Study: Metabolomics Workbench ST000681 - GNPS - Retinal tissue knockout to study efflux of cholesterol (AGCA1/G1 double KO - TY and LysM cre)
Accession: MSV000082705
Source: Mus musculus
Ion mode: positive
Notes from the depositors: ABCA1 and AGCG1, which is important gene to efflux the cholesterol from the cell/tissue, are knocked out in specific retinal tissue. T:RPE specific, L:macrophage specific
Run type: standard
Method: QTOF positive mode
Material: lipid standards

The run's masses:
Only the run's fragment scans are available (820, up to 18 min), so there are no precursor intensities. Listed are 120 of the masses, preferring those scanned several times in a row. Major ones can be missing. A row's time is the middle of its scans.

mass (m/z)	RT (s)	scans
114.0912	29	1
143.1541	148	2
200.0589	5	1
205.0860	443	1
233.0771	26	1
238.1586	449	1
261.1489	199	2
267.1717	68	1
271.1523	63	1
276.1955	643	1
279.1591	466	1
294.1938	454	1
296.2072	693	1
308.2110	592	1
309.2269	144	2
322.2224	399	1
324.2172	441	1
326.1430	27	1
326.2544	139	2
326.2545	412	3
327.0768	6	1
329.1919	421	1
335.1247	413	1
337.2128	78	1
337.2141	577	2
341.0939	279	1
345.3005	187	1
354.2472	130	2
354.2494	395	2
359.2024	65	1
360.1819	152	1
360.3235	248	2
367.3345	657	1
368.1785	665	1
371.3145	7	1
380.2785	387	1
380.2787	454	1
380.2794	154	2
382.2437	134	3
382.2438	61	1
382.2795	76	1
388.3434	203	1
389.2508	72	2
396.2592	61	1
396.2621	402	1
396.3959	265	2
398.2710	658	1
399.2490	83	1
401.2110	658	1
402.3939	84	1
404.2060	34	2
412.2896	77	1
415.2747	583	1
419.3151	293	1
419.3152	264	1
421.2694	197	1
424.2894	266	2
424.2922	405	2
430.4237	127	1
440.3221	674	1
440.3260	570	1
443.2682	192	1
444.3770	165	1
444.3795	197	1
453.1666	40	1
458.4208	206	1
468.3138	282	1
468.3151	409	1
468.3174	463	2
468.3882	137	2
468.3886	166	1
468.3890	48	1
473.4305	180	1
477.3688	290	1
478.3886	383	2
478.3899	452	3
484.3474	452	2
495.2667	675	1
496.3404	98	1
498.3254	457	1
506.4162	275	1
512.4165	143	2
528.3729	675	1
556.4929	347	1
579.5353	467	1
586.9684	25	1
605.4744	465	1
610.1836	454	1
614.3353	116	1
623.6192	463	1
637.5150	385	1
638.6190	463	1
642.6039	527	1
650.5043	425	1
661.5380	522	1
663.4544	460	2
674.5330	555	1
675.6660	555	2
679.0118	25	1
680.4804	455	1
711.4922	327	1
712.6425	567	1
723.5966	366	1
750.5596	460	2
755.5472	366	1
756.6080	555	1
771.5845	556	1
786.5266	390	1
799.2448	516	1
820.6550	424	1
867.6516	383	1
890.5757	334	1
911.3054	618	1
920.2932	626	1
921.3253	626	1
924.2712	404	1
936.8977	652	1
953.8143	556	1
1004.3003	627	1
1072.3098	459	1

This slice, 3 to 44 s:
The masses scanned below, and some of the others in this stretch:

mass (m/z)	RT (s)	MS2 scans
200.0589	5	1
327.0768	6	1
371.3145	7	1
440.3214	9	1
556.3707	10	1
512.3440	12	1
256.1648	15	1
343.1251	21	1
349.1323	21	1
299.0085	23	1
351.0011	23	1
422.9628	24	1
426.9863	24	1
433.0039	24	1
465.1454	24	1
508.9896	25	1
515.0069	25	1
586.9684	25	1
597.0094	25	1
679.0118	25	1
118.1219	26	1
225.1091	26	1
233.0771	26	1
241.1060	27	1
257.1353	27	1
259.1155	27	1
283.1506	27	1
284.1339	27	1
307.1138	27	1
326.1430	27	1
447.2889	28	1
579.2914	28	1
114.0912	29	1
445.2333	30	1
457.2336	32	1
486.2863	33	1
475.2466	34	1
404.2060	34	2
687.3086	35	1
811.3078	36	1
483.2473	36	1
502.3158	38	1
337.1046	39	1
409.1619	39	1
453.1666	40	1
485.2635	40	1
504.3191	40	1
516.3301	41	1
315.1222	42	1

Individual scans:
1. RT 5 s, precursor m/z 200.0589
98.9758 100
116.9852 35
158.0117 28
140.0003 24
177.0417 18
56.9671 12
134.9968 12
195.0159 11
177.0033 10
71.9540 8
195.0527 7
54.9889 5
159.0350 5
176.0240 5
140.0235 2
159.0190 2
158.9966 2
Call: Probably not a sample metabolite as such: calcium adduct ion, CaC7H14NO3+.

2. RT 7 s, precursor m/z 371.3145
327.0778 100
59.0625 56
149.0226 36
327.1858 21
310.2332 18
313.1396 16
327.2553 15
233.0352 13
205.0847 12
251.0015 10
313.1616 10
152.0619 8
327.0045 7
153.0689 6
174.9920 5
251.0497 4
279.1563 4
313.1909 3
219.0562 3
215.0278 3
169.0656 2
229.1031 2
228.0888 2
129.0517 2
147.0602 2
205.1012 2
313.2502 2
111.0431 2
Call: Tentative composition C22H43O4+. This spectrum alone may not be enough to confirm it. Some main peaks are unassigned, so the spectrum may be mixed.

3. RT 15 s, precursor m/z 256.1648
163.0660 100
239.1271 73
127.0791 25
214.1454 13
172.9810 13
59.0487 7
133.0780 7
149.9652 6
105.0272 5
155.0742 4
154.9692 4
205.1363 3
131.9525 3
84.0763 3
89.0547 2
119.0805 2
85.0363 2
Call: Tentative composition C12H22N3O3+. This scan alone may not settle the call.

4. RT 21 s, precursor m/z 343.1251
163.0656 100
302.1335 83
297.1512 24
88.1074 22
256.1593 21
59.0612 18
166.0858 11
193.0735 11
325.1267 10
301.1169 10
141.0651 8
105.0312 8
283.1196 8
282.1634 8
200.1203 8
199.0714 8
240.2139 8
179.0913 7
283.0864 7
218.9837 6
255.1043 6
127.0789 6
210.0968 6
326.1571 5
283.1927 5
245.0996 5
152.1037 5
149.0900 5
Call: By mass alone: 141.0651 C6H9N2O2+, 59.0612 C2H7N2+. No confident formula. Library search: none.

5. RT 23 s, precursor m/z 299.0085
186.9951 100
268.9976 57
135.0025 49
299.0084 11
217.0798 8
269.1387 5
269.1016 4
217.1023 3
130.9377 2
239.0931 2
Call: Mass differences fit CH2O to 268.9976. Ranked ion formulas (unconfirmed): C12H12ClN2OS2+, score 0.11. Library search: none.

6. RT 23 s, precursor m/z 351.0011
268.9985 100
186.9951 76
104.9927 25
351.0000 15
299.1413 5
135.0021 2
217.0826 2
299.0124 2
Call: Probably not a sample metabolite as such: salt cluster ion, C8H12O8Na5+.

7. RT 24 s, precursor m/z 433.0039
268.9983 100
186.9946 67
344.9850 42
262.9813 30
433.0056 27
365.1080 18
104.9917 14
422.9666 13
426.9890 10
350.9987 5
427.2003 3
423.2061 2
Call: Probably not a sample metabolite as such: salt cluster ion, C10H15O10Na6+.

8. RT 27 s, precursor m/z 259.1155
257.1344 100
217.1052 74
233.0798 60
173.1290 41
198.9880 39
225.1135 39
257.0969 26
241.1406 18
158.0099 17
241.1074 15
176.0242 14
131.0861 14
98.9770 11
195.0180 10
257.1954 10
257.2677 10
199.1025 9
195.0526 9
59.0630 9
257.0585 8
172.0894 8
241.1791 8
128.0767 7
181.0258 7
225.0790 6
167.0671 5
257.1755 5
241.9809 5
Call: Mass differences fit C2H2O to 217.1052. By mass alone: 131.0861 C10H11+. No confident formula. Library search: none.

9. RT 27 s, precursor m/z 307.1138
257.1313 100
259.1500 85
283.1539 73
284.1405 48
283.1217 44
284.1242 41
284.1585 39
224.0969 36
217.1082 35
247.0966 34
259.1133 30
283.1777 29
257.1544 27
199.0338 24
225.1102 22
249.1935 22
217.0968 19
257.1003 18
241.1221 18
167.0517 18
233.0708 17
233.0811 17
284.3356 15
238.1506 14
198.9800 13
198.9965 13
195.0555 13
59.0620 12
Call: No confident formula. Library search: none.

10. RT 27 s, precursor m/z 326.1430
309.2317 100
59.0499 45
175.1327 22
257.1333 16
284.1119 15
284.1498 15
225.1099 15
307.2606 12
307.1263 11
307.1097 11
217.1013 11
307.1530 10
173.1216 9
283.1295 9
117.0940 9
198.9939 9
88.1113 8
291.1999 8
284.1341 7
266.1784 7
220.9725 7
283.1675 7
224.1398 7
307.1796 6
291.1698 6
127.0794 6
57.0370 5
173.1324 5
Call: By mass alone: 88.1113 C5H14N+, 59.0499 C3H7O+. No confident formula. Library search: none.

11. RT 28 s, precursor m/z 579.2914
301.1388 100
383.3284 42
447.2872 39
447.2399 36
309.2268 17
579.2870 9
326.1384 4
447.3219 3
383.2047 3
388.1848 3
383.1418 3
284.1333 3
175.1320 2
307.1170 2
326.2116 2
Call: Ranked ion formulas (unconfirmed): C29H43N2O10+, score 0.19. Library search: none.

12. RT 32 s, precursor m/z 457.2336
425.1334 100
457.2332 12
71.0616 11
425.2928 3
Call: Tentative composition C25H33N2O6+. Some main peaks are unassigned, so the spectrum may be mixed.

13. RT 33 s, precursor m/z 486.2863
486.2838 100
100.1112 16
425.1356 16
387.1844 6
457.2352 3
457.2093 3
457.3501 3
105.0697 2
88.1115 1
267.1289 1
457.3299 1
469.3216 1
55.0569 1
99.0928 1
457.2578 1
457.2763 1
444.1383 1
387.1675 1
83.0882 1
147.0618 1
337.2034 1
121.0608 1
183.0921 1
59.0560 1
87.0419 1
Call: By mass alone: 105.0697 C8H9+, 100.1112 C6H14N+, 88.1115 C5H14N+. No confident formula. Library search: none.

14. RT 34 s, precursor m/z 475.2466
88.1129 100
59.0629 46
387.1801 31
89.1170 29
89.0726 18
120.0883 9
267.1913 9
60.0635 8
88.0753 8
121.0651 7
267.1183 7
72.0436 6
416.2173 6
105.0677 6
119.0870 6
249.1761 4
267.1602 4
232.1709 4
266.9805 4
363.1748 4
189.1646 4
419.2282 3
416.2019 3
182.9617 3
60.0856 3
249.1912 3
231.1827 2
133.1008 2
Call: By mass alone: 121.0651 C8H9O+, 88.0753 C4H10NO+, 72.0436 C3H6NO+. No confident formula. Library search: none.

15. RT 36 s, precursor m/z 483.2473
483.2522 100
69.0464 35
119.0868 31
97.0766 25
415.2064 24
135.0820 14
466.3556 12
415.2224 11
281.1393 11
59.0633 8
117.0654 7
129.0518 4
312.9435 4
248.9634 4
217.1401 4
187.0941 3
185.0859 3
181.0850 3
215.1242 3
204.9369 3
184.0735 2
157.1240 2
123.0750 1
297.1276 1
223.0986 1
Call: By mass alone: 117.0654 C4H9N2O2+, 97.0766 C5H9N2+. No confident formula. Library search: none.

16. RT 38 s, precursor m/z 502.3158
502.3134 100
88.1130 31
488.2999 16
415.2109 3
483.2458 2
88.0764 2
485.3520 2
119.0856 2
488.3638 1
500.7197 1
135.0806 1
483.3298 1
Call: By mass alone: 119.0856 C9H11+, 88.0764 C4H10NO+. No confident formula. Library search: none.

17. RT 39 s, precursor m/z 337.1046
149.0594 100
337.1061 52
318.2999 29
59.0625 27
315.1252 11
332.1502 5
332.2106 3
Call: Likely Diethylene glycol dibenzoate, O=C(OCCOCCOC(=O)c1ccccc1)c1ccccc1 (C18H18O5, [M+Na]+). This ion alone may not settle the call.
Peaks: 149.0594 C9H9O2+ (piece *CCOC(=O)c1ccccc1); 337.1061 precursor

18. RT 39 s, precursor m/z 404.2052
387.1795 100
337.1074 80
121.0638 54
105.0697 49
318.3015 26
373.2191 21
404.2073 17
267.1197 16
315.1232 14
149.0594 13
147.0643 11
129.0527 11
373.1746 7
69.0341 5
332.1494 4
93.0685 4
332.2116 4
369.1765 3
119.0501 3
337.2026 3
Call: Mass differences fit NH3 to 387.1795. By mass alone: 105.0697 C8H9+, 69.0341 C4H5O+. No confident formula. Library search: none.

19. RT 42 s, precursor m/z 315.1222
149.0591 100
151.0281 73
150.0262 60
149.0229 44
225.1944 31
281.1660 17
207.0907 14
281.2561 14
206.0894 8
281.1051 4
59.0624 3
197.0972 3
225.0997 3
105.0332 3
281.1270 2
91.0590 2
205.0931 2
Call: Elutes with scan 17, and the two masses fit one molecule, C18H18O5, as [M+Na]+ there and [M+H]+ here. The ion is then C18H19O5+.

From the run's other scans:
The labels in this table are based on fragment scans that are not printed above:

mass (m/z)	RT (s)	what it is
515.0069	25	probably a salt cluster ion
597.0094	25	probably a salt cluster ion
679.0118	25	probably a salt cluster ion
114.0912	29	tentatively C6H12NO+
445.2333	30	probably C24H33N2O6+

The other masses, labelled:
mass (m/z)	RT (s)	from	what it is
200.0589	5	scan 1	probably a calcium adduct ion
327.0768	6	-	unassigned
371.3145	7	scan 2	tentatively C22H43O4+ (the spectrum may be mixed)
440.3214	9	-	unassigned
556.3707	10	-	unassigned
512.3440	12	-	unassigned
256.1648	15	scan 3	tentatively C12H22N3O3+
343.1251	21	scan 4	unassigned
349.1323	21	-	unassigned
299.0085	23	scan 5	unassigned
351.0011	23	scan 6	probably a salt cluster ion
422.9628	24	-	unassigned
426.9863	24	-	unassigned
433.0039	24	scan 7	probably a salt cluster ion
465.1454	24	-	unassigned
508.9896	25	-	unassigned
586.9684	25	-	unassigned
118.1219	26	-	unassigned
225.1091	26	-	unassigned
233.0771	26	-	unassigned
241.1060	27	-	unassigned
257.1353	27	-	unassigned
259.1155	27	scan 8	unassigned
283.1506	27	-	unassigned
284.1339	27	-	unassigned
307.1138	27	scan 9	unassigned
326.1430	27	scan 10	unassigned
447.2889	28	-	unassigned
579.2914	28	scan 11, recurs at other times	unassigned (perhaps background, or a peak's tail)
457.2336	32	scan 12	tentatively C25H33N2O6+ (the spectrum may be mixed)
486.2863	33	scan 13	unassigned
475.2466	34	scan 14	unassigned
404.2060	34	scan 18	unassigned
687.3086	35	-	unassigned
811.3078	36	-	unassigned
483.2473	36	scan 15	unassigned
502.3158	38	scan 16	unassigned
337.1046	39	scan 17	likely Diethylene glycol dibenzoate, C18H18O5 [M+Na]+, usually a lab contaminant
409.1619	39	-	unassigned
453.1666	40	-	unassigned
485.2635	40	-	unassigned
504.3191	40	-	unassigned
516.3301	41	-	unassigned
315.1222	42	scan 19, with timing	probably [M+H]+ of the molecule that gives 337.1046 (likely Diethylene glycol dibenzoate), usually a lab contaminant

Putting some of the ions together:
- At 39 s, 2 masses probably come from one molecule, likely Diethylene glycol dibenzoate (C18H18O5), usually a lab contaminant: 337.1046 [M+Na]+ and 315.1222 [M+H]+.